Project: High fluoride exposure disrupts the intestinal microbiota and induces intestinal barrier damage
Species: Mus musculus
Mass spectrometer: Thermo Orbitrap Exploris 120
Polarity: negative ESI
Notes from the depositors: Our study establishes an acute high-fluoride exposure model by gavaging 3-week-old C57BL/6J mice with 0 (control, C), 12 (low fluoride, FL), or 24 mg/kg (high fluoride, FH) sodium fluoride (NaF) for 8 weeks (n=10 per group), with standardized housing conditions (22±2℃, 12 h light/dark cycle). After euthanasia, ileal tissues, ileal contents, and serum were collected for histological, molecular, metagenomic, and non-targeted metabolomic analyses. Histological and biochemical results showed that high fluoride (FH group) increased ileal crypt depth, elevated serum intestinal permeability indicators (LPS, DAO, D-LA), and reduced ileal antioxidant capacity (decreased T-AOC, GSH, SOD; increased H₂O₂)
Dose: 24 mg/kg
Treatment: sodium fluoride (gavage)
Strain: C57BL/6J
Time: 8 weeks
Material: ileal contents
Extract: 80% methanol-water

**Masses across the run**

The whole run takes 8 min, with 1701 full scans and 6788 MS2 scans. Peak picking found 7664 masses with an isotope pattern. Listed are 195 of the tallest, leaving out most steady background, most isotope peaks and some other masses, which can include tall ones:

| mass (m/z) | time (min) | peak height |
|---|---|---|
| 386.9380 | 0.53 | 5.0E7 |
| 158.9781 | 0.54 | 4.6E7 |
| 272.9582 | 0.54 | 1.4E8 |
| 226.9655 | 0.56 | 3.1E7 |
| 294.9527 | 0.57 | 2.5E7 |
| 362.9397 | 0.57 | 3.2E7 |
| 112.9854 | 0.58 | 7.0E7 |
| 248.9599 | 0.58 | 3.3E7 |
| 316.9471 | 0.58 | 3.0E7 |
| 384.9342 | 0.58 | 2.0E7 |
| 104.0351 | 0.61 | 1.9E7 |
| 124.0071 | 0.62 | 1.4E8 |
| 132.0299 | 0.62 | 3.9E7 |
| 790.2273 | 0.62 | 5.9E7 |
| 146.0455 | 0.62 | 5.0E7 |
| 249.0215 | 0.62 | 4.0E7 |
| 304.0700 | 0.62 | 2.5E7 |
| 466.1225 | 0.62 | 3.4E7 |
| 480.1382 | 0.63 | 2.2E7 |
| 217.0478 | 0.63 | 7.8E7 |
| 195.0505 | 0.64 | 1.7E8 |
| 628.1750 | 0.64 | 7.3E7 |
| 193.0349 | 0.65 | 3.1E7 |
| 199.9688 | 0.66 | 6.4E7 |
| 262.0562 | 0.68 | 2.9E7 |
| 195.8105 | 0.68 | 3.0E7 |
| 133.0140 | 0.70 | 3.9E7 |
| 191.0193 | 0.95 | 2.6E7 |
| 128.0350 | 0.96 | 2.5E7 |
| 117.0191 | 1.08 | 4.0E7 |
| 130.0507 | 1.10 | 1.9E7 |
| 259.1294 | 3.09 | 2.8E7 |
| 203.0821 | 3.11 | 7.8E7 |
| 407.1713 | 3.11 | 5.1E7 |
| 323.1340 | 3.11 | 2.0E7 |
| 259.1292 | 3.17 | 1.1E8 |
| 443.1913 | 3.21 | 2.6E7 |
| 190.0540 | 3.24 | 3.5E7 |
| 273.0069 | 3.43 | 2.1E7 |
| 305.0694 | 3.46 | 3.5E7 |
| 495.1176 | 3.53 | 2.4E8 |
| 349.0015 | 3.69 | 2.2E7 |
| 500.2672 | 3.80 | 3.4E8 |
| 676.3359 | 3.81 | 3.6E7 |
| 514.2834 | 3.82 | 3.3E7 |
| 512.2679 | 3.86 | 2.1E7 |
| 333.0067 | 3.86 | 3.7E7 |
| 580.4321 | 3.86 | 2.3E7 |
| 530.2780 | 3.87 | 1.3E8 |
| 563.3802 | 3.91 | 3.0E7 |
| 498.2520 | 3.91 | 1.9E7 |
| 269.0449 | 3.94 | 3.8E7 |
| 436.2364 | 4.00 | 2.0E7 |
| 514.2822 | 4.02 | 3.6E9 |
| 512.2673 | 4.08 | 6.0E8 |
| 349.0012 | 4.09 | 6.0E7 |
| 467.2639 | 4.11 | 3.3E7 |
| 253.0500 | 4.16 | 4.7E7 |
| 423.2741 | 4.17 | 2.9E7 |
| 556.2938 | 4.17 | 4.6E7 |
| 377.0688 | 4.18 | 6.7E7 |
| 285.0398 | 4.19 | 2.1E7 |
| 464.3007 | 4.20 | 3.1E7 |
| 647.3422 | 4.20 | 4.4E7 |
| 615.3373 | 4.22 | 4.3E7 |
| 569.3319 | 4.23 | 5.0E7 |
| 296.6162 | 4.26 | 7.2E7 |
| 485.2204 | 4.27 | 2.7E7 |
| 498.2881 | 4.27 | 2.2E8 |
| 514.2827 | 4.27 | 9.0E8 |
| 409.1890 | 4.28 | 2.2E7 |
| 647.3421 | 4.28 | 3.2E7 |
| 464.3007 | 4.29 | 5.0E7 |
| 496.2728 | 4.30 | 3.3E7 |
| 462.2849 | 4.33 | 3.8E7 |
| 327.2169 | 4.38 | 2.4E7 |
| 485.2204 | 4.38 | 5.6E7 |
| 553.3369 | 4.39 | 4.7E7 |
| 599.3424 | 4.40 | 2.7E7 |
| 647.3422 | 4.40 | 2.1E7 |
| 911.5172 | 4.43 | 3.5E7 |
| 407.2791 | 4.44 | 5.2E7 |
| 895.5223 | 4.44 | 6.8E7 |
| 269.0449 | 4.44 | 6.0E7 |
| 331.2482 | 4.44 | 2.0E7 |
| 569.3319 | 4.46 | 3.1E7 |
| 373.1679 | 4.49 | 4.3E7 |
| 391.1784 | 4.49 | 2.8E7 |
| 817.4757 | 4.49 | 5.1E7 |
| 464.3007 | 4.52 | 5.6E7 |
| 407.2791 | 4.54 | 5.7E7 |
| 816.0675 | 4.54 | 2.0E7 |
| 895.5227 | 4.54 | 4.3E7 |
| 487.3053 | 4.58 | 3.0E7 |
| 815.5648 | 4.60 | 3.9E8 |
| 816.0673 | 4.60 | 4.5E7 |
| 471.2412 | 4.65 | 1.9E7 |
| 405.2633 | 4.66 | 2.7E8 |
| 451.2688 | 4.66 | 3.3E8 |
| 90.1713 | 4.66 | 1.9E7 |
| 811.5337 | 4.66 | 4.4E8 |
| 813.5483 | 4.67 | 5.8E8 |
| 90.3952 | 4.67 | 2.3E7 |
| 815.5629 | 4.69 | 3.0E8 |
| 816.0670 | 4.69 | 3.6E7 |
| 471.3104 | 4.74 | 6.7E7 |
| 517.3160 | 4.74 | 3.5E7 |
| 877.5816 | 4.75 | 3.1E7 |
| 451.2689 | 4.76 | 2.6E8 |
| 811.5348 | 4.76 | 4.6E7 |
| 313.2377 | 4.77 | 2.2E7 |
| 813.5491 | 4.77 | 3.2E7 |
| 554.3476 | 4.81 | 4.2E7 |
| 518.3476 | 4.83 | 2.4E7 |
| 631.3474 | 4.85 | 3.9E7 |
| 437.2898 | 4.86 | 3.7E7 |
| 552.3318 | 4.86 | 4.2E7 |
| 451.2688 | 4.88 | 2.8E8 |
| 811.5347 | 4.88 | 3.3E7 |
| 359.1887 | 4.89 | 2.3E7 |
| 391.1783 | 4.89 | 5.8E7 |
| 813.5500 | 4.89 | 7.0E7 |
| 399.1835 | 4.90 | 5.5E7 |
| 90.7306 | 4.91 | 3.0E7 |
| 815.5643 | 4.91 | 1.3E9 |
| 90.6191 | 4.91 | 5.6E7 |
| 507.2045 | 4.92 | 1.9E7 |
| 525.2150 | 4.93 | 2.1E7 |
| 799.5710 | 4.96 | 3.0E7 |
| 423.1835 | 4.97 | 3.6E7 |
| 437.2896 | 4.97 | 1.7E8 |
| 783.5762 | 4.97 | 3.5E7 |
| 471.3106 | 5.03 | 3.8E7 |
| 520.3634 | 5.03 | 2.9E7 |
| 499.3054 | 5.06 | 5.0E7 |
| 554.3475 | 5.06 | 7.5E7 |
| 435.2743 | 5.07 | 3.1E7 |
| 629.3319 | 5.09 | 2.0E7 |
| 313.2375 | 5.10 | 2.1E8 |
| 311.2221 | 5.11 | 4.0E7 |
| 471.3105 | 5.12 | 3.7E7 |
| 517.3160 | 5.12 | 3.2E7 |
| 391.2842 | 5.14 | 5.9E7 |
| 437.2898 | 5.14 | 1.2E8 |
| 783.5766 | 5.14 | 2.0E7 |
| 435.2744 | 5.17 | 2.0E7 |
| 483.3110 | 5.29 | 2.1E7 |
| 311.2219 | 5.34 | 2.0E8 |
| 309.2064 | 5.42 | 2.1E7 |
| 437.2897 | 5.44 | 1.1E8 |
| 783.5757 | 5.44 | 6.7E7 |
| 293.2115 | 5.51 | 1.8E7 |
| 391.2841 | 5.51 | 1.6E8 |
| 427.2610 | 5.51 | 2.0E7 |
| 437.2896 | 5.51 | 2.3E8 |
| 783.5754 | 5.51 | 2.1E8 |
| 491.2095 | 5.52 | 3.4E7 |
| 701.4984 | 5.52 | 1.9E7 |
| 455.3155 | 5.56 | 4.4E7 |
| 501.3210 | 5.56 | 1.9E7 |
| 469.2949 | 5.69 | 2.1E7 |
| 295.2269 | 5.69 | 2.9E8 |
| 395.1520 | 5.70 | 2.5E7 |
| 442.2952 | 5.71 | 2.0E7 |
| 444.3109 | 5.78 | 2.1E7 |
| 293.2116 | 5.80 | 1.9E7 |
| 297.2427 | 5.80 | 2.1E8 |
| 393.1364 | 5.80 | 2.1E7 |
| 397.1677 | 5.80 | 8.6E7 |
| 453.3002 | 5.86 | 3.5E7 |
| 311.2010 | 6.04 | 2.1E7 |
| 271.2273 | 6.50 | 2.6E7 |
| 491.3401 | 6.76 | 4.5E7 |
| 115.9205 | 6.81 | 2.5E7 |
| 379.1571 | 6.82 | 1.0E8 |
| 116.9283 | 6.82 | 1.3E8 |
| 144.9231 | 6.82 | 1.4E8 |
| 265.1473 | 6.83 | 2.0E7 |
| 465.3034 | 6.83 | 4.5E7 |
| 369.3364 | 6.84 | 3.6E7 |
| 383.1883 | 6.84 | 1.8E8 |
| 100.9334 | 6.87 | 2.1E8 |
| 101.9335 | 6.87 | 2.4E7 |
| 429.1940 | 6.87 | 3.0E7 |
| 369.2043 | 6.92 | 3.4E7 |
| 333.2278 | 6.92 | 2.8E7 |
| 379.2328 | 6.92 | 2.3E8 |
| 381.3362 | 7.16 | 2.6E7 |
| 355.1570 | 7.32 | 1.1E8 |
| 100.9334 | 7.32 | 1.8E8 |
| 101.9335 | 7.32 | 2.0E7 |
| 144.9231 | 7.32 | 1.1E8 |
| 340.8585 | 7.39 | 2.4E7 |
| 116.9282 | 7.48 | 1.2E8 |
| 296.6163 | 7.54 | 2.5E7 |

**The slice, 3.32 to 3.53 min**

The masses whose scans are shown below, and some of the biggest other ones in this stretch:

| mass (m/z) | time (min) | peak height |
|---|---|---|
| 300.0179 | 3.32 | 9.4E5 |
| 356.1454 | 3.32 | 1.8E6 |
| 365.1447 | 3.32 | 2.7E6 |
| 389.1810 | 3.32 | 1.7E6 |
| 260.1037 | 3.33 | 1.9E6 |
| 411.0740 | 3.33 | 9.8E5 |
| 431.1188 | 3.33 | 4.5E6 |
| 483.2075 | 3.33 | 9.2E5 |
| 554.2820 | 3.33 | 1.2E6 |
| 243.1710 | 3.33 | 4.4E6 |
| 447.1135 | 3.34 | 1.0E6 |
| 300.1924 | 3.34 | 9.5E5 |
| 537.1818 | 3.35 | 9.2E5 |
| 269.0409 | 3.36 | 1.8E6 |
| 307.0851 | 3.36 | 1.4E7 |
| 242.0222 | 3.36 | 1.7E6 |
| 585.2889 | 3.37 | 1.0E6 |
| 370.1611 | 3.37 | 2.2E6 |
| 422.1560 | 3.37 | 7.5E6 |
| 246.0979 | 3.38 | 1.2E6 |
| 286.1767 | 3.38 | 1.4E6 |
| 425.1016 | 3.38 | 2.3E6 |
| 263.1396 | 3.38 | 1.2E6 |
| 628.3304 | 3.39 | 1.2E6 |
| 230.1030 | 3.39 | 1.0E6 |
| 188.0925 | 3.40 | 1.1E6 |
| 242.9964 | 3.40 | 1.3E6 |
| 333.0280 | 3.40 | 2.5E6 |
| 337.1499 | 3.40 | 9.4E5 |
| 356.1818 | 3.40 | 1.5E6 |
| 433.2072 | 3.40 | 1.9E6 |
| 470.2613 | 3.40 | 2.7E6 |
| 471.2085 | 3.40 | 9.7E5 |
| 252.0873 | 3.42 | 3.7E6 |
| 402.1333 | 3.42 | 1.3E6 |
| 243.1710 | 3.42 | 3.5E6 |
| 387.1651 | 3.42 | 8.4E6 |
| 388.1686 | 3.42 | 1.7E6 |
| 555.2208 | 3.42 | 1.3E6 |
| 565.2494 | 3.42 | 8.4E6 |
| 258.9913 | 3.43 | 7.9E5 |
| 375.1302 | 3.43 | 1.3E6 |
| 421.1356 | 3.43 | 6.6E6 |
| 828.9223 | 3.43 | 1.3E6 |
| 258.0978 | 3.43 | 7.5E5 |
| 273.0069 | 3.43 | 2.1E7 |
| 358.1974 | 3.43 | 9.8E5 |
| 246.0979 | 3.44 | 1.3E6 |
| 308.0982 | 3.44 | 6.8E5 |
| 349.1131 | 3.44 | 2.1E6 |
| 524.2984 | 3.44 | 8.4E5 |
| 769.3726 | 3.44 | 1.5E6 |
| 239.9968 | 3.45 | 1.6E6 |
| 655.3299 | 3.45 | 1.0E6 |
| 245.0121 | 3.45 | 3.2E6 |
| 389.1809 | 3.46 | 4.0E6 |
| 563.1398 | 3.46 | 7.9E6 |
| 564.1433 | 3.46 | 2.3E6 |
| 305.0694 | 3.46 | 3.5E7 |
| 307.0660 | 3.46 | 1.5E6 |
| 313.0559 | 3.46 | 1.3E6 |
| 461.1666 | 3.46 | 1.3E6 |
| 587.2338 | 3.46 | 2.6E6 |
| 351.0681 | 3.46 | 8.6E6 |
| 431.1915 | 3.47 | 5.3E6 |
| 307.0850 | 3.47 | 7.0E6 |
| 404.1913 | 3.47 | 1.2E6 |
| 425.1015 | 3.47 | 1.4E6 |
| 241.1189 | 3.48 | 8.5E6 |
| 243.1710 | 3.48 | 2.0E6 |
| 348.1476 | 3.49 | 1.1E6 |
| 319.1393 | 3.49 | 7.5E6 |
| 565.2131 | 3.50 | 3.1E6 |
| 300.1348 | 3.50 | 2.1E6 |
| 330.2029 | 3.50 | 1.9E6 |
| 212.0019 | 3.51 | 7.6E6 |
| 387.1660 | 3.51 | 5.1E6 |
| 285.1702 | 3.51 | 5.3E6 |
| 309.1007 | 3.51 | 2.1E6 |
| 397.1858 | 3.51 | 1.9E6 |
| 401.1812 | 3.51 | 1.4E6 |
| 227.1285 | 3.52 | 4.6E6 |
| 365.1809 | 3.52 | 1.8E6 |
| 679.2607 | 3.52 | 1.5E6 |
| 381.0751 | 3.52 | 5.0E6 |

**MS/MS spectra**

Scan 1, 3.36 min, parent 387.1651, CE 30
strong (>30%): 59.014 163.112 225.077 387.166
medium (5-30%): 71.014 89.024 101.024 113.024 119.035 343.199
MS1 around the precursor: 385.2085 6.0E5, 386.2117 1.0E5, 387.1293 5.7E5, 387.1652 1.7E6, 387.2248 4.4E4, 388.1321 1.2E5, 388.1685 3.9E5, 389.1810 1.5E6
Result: Ion formula C18H27O9-; adduct and structure open. Class: Fatty Acyls.
Assigned peaks:
  59.014 C2H3O2-
  71.014 C3H3O2-
  89.024 C3H5O3-
  101.024 C4H5O3-
  113.024 C5H5O3-
  119.035 C4H7O4-
  163.112 C11H15O-
  225.077 C11H13O5-
  387.166 precursor

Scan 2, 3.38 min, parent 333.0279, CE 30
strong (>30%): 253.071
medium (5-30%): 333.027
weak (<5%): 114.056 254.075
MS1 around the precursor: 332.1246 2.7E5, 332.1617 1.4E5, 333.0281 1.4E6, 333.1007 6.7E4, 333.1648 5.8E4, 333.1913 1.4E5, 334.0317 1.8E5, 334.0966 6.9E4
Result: Ion C12H13O9S-, likely [M-H]- of C12H14O9S; structure open.
Possible structures for C12H14O9S [M-H]- (probability):
  O=C(C=Cc1ccc(O)c(O)c1)OCC(CO)OS(=O)(=O)O (in silico) (0.07)
  O=C(C=Cc1ccc(O)c(O)c1)OCC(O)COS(=O)(=O)O (in silico) (0.05)
  not listed (0.88)
Assigned peaks:
  253.071 C12H13O6- loss of SO3
  333.027 precursor

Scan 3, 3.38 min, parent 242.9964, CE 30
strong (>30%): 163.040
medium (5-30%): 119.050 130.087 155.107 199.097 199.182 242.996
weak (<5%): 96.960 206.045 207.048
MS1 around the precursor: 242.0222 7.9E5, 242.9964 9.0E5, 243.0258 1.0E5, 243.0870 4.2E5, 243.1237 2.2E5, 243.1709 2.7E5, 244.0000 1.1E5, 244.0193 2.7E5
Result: [M-H]- of C9H8O6S; a weak lead is 4-Hydroxycinnamic acid sulfate, O=C(O)C=Cc1ccc(OS(=O)(=O)O)cc1 or something close to it. The spectrum may be mixed.
Assigned peaks:
  119.050 C8H7O-
  163.040 C9H7O3- loss of SO3
  242.996 precursor

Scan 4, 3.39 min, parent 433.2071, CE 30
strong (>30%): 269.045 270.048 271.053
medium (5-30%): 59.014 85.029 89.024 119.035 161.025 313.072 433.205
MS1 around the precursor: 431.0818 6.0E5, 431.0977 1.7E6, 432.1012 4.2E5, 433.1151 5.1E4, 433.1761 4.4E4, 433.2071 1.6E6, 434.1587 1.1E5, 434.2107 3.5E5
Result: Best ion formula, uncertain: C20H33O10-. This scan alone may not settle the call. Much of the strong signal is not assigned to this ion.

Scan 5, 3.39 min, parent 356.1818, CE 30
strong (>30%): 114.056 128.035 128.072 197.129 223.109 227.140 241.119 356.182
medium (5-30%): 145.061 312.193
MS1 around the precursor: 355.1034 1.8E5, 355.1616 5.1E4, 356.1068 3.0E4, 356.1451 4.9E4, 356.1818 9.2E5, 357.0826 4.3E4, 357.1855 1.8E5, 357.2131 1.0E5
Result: Ion C16H26N3O6-, likely [M-H]- of C16H27N3O6; structure open.
Possible structures for C16H27N3O6 [M-H]- (probability):
  Glu-Leu-Pro, CC(C)CC(NC(=O)C(N)CCC(=O)O)C(=O)N1CCCC1C(=O)O (0.09)
  Glu-Ile-Pro, CCC(C)C(NC(=O)C(N)CCC(=O)O)C(=O)N1CCCC1C(=O)O (0.06)
  not listed (0.85)
Assigned peaks:
  114.056 C5H8NO2-
  128.035 C5H6NO3-
  128.072 C6H10NO2-
  145.061 C5H9N2O3-
  197.129 C10H17N2O2-
  223.109 C11H15N2O3-
  227.140 C11H19N2O3-
  241.119 C11H17N2O4-
  312.193 C15H26N3O4- loss of CO2
  356.182 precursor

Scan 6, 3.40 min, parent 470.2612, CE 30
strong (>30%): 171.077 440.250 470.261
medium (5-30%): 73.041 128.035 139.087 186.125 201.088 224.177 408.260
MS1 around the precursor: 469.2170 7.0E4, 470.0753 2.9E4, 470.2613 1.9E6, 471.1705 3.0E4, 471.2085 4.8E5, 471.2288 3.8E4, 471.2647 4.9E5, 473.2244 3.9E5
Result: Ion C21H36N5O7-, likely [M-H]- of C21H37N5O7; structure open.
Assigned peaks:
  73.041 C2H5N2O-
  128.035 C5H6NO3-
  139.087 C7H11N2O-
  171.077 C7H11N2O3-
  186.125 C8H16N3O2-
  201.088 C8H13N2O4-
  224.177 C12H22N3O-
  408.260 C20H34N5O4- loss of CH2O3
  440.250 C20H34N5O6- loss of CH2O
  470.261 precursor

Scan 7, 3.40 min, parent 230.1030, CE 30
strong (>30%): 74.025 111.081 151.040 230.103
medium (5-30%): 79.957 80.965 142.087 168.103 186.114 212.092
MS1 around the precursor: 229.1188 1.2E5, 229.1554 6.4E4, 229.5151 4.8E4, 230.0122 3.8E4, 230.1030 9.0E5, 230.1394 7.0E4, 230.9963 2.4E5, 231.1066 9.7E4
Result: C10H17NO5, [M-H]-: Suberyl glycine or an isomer (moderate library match). O=C(O)CCCCCCC(=O)NCC(=O)O.
Assigned peaks:
  74.025 C2H4NO2-
  111.081 C7H11O-
  168.103 C9H14NO2- loss of CH2O3
  186.114 C9H16NO3- loss of CO2
  212.092 C10H14NO4- loss of H2O
  230.103 precursor

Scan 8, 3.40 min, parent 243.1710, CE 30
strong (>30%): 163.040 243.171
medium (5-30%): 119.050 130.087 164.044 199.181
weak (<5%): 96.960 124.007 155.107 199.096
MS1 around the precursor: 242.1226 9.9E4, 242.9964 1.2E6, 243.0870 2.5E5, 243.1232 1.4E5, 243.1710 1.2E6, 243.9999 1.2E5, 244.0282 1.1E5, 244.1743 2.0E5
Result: Ion C12H23N2O3-, likely [M-H]- of C12H24N2O3; structure open. The spectrum may be mixed.

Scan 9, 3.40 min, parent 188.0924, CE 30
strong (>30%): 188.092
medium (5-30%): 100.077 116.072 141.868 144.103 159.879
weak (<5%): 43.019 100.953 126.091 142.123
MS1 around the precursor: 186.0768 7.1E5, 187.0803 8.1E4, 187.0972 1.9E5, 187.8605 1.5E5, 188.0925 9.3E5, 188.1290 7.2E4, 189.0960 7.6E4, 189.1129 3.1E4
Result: Ion formula C8H14NO4-; adduct and structure open.
Assigned peaks:
  43.019 C2H3O-
  100.077 C5H10NO- loss of C3H4O3
  116.072 C5H10NO2- loss of C3H4O2
  144.103 C7H14NO2- loss of CO2
  188.092 precursor

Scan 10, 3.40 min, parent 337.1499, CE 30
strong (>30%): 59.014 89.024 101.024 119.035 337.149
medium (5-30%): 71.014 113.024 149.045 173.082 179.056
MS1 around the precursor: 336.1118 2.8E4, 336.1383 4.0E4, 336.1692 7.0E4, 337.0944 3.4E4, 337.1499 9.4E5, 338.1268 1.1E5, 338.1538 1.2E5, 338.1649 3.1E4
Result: Ion formula C14H25O9-; adduct and structure open.
Assigned peaks:
  59.014 C2H3O2-
  71.014 C3H3O2-
  89.024 C3H5O3-
  101.024 C4H5O3-
  113.024 C5H5O3-
  119.035 C4H7O4-
  149.045 C5H9O5-
  173.082 C8H13O4-
  179.056 C6H11O6-
  337.149 precursor

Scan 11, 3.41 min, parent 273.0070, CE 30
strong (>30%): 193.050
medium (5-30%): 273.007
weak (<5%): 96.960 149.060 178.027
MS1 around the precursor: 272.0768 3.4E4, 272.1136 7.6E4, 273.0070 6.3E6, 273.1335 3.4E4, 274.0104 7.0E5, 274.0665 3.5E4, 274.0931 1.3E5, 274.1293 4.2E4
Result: Ion C10H9O7S-, likely [M-H]- of C10H10O7S; structure open.
Possible structures for C10H10O7S [M-H]- (probability):
  ferulic acid 4-sulfate, COc1cc(C=CC(=O)O)ccc1OS(=O)(=O)O (0.48)
  Isoferulic acid 3-sulfate, COc1ccc(C=CC(=O)O)cc1OS(=O)(=O)O (0.09)
  not listed (0.43)
Assigned peaks:
  96.960 HO4S-
  149.060 C9H9O2-
  193.050 C10H9O4- loss of SO3
  273.007 precursor

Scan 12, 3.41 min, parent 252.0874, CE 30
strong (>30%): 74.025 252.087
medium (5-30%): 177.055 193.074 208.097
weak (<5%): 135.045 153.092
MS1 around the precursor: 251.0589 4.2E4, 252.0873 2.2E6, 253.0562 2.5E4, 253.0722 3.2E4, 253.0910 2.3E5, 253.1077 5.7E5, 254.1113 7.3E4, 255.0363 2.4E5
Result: Ion C12H14NO5-, likely [M-H]- of C12H15NO5; structure open. Class: Carboxylic acids and derivatives.
Possible structures for C12H15NO5 [M-H]- (probability):
  2-[3-(3-hydroxy-4-methoxyphenyl)propanoylamino]acetic acid, COc1ccc(CCC(=O)NCC(=O)O)cc1O (in silico) (0.07)
  2-[3-(4-hydroxy-3-methoxyphenyl)propanoylamino]acetic acid, COc1cc(CCC(=O)NCC(=O)O)ccc1O (in silico) (0.04)
  not listed (0.89)
Assigned peaks:
  74.025 C2H4NO2-
  177.055 C10H9O3- loss of C2H5NO2
  193.074 C10H11NO3-•
  208.097 C11H14NO3- loss of CO2
  252.087 precursor

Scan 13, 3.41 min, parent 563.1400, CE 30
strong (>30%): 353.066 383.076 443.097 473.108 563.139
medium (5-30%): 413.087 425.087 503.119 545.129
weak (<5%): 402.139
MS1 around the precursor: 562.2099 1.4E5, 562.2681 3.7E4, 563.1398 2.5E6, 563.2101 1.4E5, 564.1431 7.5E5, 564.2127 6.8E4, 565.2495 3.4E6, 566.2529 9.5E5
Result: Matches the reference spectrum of Isoschaftoside. Formula C26H28O14, ion [M-H]-, structure O=c1cc(-c2ccc(O)cc2)oc2c(C3OC(CO)C(O)C(O)C3O)c(O)c(C3OCC(O)C(O)C3O)c(O)c12.
Assigned peaks:
  353.066 C19H13O7-
  383.076 C20H15O8-
  413.087 C21H17O9-
  425.087 C22H17O9-
  443.097 C22H19O10-
  473.108 C23H21O11- loss of C3H6O3
  503.119 C24H23O12- loss of C2H4O2
  545.129 C26H25O13- loss of H2O
  563.139 precursor

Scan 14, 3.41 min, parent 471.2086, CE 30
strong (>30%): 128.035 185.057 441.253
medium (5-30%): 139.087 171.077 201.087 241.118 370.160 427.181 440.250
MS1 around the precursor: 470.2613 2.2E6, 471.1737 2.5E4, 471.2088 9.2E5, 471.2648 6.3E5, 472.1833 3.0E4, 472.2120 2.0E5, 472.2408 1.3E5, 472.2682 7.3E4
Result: Low-mass fragments fit 171.077 C7H11N2O3-, 139.087 C7H11N2O-, 128.035 C5H6NO3-.

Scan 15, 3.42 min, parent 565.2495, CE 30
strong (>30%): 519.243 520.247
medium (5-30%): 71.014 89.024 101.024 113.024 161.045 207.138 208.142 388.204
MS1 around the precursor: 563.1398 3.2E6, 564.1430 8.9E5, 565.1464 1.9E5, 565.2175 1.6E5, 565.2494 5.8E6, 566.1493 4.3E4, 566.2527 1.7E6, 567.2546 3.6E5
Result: Ion formula C25H41O14-; adduct and structure open. Much of the strong signal is not assigned to this ion.

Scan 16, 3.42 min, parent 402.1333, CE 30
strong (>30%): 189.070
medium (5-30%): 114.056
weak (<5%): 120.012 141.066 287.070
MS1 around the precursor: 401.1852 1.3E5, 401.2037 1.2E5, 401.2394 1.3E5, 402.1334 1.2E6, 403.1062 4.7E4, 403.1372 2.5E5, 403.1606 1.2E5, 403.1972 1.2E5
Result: Ion C16H24N3O7S-, likely [M-H]- of C16H25N3O7S; structure open. Class: Carboxylic acids and derivatives.
Possible structures for C16H25N3O7S [M-H]- (probability):
  CSCCC(NC(C)=O)C(=O)NC(CC(=O)O)C(=O)N1CCCC1C(=O)O (in silico) (0.23)
  not listed (0.77)
Assigned peaks:
  114.056 C5H8NO2-

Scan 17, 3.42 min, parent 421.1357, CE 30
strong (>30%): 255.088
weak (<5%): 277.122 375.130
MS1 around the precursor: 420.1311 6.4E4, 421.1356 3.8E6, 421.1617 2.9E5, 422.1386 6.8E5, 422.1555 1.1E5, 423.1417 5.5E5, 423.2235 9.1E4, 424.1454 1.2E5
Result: Ion formula C18H21N4O8-; adduct and structure open.
Assigned peaks:
  255.088 C13H11N4O2-

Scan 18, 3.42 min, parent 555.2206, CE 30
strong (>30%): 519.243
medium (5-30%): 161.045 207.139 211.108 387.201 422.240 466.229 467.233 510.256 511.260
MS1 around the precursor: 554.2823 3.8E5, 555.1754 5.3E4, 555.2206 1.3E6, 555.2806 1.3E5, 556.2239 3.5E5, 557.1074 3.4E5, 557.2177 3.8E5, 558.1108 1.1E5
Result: Ion C24H40ClO12-, likely [M+Cl]- of C24H40O12; structure open. This ion alone may not settle the call.
Assigned peaks:
  161.045 C6H9O5-
  207.139 C13H19O2-
  387.201 C19H31O8-
  519.243 C24H39O12- loss of HCl

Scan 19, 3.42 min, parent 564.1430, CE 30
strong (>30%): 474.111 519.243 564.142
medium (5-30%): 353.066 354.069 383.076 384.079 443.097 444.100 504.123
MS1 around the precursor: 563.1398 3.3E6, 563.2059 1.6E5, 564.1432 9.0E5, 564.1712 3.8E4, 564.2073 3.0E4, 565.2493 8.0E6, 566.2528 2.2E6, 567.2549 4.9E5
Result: Ion formula C26H27O14-; adduct and structure open. The selected precursor is its M+1 isotope peak.

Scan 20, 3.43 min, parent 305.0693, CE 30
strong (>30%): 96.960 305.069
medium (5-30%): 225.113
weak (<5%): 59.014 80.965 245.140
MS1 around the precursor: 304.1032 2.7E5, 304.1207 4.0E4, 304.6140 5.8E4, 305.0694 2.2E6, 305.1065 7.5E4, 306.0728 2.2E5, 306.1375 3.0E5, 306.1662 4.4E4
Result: Ion C12H17O7S-, likely [M-H]- of C12H18O7S; structure open.
Assigned peaks:
  59.014 C2H3O2-
  80.965 HO3S-
  96.960 HO4S-
  225.113 C12H17O4- loss of SO3
  305.069 precursor

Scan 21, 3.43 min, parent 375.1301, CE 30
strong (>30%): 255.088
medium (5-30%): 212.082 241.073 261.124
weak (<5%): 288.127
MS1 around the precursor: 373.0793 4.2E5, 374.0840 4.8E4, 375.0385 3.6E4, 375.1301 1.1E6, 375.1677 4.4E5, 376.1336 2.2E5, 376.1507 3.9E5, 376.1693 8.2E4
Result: Likely Riboflavin, Cc1cc2nc3c(=O)[nH]c(=O)nc-3n(CC(O)C(O)C(O)CO)c2cc1C (C17H20N4O6, [M-H]-).
Possible structures for C17H20N4O6 [M-H]- (probability):
  Riboflavin, Cc1cc2nc3c(=O)[nH]c(=O)nc-3n(CC(O)C(O)C(O)CO)c2cc1C (0.78)
  Cc1cc(CC(O)C(O)C(O)CO)c2nc3[nH]c(=O)[nH]c(=O)c3nc2c1C (0.07)
  Cc1cc2nc(-c3nnco3)c(=O)n(CC(O)C(O)C(O)CO)c2cc1C (0.04)
  not listed (0.11)
Assigned peaks:
  212.082 C12H10N3O-
  241.073 C12H9N4O2- (piece *n1c2nc(=O)[nH]c(=O)c-2nc2cc(C)c(C)cc21)
  255.088 C13H11N4O2- (piece *Cn1c2nc(=O)[nH]c(=O)c-2nc2cc(C)c(C)cc21)
  261.124 C14H17N2O3-

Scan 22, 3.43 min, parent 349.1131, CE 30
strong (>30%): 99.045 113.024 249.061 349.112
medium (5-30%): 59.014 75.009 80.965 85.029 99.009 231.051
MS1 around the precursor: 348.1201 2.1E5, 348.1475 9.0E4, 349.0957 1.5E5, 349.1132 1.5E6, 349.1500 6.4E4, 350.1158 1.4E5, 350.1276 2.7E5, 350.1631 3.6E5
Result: Ion formula C14H21O10-; adduct and structure open.
Assigned peaks:
  59.014 C2H3O2-
  75.009 C2H3O3-
  85.029 C4H5O2-
  99.009 C4H3O3-
  99.045 C5H7O2-
  113.024 C5H5O3-
  231.051 C9H11O7-
  249.061 C9H13O8-
  349.112 precursor

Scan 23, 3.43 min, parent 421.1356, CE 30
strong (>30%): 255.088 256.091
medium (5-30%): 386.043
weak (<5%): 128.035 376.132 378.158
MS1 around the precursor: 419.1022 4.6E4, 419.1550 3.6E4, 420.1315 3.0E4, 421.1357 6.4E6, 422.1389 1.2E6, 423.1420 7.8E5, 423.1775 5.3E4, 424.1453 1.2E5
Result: Elutes with scan 21, and the two masses fit one molecule, C17H20N4O6, as [M-H]- there and [M+HCOO]- here. The ion is then C18H21N4O8-.

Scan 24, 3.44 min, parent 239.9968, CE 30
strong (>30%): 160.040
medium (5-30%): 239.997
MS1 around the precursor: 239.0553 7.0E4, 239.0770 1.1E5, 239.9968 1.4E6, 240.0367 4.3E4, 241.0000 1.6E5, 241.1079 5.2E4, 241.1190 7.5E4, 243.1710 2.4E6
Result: Ion C9H6NO5S-, likely [M-H]- of C9H7NO5S; structure open.
Assigned peaks:
  160.040 C9H6NO2- loss of SO3
  239.997 precursor

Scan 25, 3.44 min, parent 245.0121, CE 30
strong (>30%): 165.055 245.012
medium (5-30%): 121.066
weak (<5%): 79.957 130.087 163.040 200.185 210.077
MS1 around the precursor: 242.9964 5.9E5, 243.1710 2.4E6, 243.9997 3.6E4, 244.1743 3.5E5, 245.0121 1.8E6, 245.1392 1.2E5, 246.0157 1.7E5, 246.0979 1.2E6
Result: Ion C9H9O6S-, likely [M-H]- of C9H10O6S; structure open.
Possible structures for C9H10O6S [M-H]- (probability):
  2-[4-(sulfooxy)phenyl]propanoic acid, CC(C(=O)O)c1ccc(OS(=O)(=O)O)cc1 (0.13)
  3-[4-(sulfooxy)phenyl]propanoic acid, O=C(O)CCc1ccc(OS(=O)(=O)O)cc1 (0.12)
  3-(3-Hydroxyphenyl)propionic acid sulfate, O=C(O)CCc1cccc(OS(=O)(=O)O)c1 (0.11)
  not listed (0.64)
Assigned peaks:
  121.066 C8H9O-
  165.055 C9H9O3- loss of SO3
  245.012 precursor

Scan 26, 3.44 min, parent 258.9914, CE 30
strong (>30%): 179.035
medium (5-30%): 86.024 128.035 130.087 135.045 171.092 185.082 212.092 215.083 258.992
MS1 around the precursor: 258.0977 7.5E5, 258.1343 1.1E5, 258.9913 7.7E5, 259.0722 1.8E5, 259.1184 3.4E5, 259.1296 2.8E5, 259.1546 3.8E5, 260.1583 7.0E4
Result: Ion C9H7O7S-, likely [M-H]- of C9H8O7S; structure open.
Assigned peaks:
  135.045 C8H7O2-
  179.035 C9H7O4- loss of SO3
  258.992 precursor

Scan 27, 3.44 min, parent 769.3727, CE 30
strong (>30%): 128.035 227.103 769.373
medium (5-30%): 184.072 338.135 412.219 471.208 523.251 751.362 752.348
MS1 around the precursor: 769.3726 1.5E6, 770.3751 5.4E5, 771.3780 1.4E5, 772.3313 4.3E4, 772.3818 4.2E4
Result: Precursor loses H2O to 751.362. Low-mass fragments fit 128.035 C5H6NO3-.

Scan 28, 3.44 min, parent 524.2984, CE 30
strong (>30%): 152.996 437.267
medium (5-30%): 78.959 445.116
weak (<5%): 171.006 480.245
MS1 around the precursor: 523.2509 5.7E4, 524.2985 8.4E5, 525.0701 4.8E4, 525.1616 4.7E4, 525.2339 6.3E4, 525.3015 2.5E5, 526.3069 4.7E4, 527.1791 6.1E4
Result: [M-H]- of LPS 18:0, C24H48NO9P; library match, given at the level the spectrum supports.
Assigned peaks:
  78.959 O3P-
  152.996 C3H6O5P-
  171.006 C3H8O6P-
  437.267 C21H42O7P- loss of C3H5NO2

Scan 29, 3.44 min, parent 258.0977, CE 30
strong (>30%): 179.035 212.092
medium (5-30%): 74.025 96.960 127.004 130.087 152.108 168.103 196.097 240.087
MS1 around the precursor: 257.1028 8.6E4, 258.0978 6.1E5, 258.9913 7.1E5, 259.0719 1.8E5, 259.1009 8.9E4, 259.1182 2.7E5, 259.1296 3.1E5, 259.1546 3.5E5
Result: Ion formula C11H16NO6-; adduct and structure open.
Assigned peaks:
  74.025 C2H4NO2-
  127.004 C5H3O4-
  130.087 C6H12NO2-
  152.108 C9H14NO-
  168.103 C9H14NO2- loss of C2H2O4
  179.035 C9H7O4-
  196.097 C10H14NO3- loss of CH2O3
  212.092 C10H14NO4- loss of CH2O2
  240.087 C11H14NO5- loss of H2O

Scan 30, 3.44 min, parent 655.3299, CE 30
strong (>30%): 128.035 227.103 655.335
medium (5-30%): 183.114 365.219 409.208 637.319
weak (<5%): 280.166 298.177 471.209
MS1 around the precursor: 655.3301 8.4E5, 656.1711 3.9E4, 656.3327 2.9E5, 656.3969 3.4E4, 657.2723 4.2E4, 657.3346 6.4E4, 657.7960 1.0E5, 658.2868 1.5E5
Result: Best ion formula, uncertain: C29H47N6O11-.
Possible structures for C29H48N6O11 [M-H]- (probability):
  CC(C)CC(NC(=O)C(C)N)C(=O)N1CCCC1C(=O)NC(CCC(=O)O)C(=O)NC(CCC(=O)O)C(=O)NC(C(=O)O)C(C)C (0.14)
  not listed (0.86)
Assigned peaks:
  128.035 C5H6NO3-
  183.114 C9H15N2O2-
  227.103 C10H15N2O4-
  280.166 C14H22N3O3-
  298.177 C14H24N3O4-
  365.219 C18H29N4O4-
  409.208 C19H29N4O6-
  471.209 C20H31N4O9-
  637.319 C29H45N6O10- loss of H2O
  655.335 precursor

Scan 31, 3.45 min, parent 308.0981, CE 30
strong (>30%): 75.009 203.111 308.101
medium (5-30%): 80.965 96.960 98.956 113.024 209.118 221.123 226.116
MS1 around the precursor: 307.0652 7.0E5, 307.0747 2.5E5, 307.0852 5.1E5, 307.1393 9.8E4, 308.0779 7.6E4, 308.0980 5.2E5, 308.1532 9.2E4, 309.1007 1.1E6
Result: Low-mass fragments fit 113.024 C5H5O3-, 75.009 C2H3O3-.

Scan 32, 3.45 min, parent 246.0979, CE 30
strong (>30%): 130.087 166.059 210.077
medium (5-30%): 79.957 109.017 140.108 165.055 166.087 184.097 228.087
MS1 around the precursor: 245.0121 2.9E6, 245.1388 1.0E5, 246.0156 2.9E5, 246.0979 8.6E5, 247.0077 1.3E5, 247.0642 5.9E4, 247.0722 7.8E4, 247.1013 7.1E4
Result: Ion C10H16NO6-, likely [M-H]- of C10H17NO6; structure open.
Possible structures for C10H17NO6 [M-H]- (probability):
  CCC(C)C(NC(=O)CC(O)C(=O)O)C(=O)O (0.23)
  CCC(C)C(NC(=O)C(O)CC(=O)O)C(=O)O (in silico) (0.05)
  not listed (0.72)
Assigned peaks:
  109.017 C5H3NO2-•
  130.087 C6H12NO2-
  140.108 C8H14NO-
  165.055 C9H9O3-
  166.087 C9H12NO2- loss of CH4O4
  184.097 C9H14NO3- loss of CH2O3
  210.077 C10H12NO4- loss of 2 H2O
  228.087 C10H14NO5- loss of H2O

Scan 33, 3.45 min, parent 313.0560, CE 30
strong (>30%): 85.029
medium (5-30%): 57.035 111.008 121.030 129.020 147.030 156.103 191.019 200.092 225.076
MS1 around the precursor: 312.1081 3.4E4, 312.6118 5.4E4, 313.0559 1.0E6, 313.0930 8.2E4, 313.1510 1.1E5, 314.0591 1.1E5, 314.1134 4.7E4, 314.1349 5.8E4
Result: Ion C13H13O9-, likely [M-H]- of C13H14O9; structure open.
Possible structures for C13H14O9 [M-H]- (probability):
  2-benzoyloxy-3,4,5-trihydroxyhexanedioic acid, O=C(OC(C(=O)O)C(O)C(O)C(O)C(=O)O)c1ccccc1 (0.46)
  not listed (0.54)
Assigned peaks:
  57.035 C3H5O-
  85.029 C4H5O2-
  111.008 C5H3O3-
  121.030 C7H5O2-
  129.020 C5H5O4-
  147.030 C5H7O5-
  191.019 C6H7O7-
  225.076 C11H13O5- loss of C2O4

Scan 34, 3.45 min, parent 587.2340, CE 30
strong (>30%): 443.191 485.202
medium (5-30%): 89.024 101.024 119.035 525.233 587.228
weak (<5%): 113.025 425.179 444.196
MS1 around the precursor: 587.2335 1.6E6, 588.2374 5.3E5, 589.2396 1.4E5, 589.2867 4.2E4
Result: Ion C27H39O14-, likely [M-H]- of C27H40O14; structure open.
Assigned peaks:
  89.024 C3H5O3-
  101.024 C4H5O3-
  119.035 C4H7O4-
  443.191 C21H31O10-
  485.202 C23H33O11-
  525.233 C26H37O11- loss of CH2O3
  587.228 precursor

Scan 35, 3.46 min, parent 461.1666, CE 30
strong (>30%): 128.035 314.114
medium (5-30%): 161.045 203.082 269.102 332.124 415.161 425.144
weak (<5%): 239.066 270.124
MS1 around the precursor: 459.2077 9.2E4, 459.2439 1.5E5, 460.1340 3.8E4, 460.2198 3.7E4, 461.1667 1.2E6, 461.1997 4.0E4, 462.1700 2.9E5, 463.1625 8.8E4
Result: Best ion formula, uncertain: C20H29O12-. Much of the strong signal is not assigned to this ion.

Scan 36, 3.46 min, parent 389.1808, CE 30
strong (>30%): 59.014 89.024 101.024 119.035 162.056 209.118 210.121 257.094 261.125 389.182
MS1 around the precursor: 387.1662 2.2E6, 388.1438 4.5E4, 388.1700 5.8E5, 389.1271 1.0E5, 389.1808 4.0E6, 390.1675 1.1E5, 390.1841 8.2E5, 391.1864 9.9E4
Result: Best ion formula, uncertain: C18H29O9-. Much of the strong signal is not assigned to this ion.

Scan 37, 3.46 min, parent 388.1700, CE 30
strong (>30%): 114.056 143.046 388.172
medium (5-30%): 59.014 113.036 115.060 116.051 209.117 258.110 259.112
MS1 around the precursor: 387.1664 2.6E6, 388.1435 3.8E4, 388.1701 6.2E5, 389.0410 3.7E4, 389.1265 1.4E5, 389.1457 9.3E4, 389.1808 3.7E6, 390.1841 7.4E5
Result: [M-H]- of C19H24N4O5; a weak lead is NC(CO)C(=O)NC(Cc1c[nH]c2ccccc12)C(=O)N1CCCC1C(=O)O or something close to it. The selected precursor is its M+1 isotope peak.

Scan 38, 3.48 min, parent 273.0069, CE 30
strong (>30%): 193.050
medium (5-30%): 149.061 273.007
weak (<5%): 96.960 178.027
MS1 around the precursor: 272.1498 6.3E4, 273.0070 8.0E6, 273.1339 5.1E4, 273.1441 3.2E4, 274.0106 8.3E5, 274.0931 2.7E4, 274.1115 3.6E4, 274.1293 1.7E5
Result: Ion C10H9O7S-, likely [M-H]- of C10H10O7S; structure open.
Possible structures for C10H10O7S [M-H]- (probability):
  ferulic acid 4-sulfate, COc1cc(C=CC(=O)O)ccc1OS(=O)(=O)O (0.48)
  Isoferulic acid 3-sulfate, COc1ccc(C=CC(=O)O)cc1OS(=O)(=O)O (0.09)
  not listed (0.43)
Assigned peaks:
  149.061 C9H9O2-
  193.050 C10H9O4- loss of SO3
  273.007 precursor

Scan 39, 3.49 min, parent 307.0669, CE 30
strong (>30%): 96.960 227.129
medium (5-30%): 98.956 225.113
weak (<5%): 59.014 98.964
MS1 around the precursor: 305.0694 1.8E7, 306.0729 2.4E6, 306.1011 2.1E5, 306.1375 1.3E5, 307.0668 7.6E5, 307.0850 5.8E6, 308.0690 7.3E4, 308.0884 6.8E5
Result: Ion C12H17O7S-, likely [M-H]- of C12H18O7S; structure open. The selected precursor is its M+2 isotope peak. The spectrum may be mixed.

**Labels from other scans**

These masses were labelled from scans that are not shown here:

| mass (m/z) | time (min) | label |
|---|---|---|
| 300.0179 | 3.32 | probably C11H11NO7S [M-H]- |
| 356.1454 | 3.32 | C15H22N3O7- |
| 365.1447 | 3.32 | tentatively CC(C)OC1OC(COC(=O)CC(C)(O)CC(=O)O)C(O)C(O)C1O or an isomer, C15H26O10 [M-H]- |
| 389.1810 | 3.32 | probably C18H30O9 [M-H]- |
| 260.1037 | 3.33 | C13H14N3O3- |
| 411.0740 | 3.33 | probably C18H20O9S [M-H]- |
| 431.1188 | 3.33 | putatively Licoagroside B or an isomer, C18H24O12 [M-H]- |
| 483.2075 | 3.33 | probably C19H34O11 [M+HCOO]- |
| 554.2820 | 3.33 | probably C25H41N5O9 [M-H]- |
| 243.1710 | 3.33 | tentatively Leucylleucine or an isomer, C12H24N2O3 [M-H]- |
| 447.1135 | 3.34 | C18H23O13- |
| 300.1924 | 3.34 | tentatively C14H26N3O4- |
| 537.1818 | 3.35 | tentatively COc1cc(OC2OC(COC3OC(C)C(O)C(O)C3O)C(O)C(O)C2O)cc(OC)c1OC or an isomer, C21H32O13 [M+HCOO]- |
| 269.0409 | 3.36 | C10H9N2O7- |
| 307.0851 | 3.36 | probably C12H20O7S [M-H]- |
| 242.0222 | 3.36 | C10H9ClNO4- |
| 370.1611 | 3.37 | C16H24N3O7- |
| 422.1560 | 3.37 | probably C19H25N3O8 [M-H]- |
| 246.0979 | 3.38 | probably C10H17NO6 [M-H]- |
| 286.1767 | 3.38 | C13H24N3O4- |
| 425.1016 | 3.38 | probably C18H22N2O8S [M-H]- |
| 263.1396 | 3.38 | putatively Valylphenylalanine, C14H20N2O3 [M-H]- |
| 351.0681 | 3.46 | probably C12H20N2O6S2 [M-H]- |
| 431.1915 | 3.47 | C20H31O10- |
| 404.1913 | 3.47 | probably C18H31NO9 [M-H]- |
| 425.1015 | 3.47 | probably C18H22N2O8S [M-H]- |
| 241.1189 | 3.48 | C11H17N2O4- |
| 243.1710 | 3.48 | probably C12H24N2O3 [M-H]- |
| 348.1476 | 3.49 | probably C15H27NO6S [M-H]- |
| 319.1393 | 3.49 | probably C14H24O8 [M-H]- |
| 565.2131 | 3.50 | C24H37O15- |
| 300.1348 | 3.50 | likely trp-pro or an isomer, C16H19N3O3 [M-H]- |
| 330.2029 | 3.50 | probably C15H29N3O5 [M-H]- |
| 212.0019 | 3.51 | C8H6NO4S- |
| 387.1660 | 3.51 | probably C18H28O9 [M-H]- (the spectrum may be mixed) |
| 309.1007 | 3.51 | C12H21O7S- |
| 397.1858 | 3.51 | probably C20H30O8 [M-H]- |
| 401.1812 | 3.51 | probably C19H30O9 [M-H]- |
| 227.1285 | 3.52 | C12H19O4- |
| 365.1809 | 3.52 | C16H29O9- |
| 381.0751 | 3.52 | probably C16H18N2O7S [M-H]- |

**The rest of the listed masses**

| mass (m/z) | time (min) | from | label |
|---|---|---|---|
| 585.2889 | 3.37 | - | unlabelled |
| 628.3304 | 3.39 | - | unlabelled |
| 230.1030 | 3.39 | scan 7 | tentatively Suberyl glycine or an isomer, C10H17NO5 [M-H]- |
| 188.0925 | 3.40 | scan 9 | C8H14NO4- |
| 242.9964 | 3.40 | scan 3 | tentatively 4-Hydroxycinnamic acid sulfate or an isomer, C9H8O6S [M-H]- (the spectrum may be mixed) |
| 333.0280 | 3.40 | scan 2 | probably C12H14O9S [M-H]- |
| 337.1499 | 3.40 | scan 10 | C14H25O9- |
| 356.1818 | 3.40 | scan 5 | probably C16H27N3O6 [M-H]- |
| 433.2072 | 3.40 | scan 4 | tentatively C20H33O10- (the spectrum may be mixed) |
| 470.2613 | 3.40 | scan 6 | probably C21H37N5O7 [M-H]- |
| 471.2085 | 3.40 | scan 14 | unlabelled |
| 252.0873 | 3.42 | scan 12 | probably C12H15NO5 [M-H]- |
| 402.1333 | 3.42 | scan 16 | probably C16H25N3O7S [M-H]- |
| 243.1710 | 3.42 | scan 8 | probably C12H24N2O3 [M-H]- (the spectrum may be mixed) |
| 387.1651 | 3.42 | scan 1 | C18H27O9- |
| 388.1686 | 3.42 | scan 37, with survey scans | probably an isotope peak of 387.1651 |
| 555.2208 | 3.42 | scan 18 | probably C24H40O12 [M+Cl]- |
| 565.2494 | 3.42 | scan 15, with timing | probably [M+HCOO]- of the molecule that gives 555.2208 (C24H40O12) |
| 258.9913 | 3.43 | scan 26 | probably C9H8O7S [M-H]- |
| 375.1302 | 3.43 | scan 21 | likely Riboflavin, C17H20N4O6 [M-H]- |
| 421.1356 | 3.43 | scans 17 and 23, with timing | probably [M+HCOO]- of the molecule that gives 375.1302 (likely Riboflavin) |
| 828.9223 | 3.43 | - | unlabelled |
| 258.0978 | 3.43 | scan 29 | C11H16NO6- |
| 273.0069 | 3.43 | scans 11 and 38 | probably C10H10O7S [M-H]- |
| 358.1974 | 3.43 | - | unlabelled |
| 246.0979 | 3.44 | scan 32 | probably C10H17NO6 [M-H]- |
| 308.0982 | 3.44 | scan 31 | unlabelled |
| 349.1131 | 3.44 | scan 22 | C14H21O10- |
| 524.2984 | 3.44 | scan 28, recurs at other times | putatively LPS 18:0, C24H48NO9P [M-H]- (perhaps background, or a peak's tail) |
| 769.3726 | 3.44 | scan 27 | unlabelled |
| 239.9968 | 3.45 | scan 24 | probably C9H7NO5S [M-H]- |
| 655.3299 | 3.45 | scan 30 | tentatively C29H47N6O11- |
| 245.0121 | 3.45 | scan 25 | probably C9H10O6S [M-H]- |
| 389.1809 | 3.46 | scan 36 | tentatively C18H29O9- (the spectrum may be mixed) |
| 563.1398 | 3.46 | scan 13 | putatively Isoschaftoside, C26H28O14 [M-H]- |
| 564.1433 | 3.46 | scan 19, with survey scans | probably an isotope peak of 563.1398 |
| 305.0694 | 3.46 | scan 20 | probably C12H18O7S [M-H]- |
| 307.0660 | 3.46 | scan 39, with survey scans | probably an isotope peak of 305.0694 |
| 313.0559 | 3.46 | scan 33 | probably C13H14O9 [M-H]- |
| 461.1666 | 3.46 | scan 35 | tentatively C20H29O12- (the spectrum may be mixed) |
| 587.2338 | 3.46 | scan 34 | probably C27H40O14 [M-H]- |
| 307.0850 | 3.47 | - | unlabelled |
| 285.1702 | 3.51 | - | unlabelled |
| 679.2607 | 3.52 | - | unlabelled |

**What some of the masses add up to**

- At 3.42 min, 2 masses probably come from one molecule, C24H40O12: 555.2208 [M+Cl]- and 565.2494 [M+HCOO]-.
- At 3.43 min, 2 masses probably come from one molecule, likely Riboflavin (C17H20N4O6): 375.1302 [M-H]- and 421.1356 [M+HCOO]-.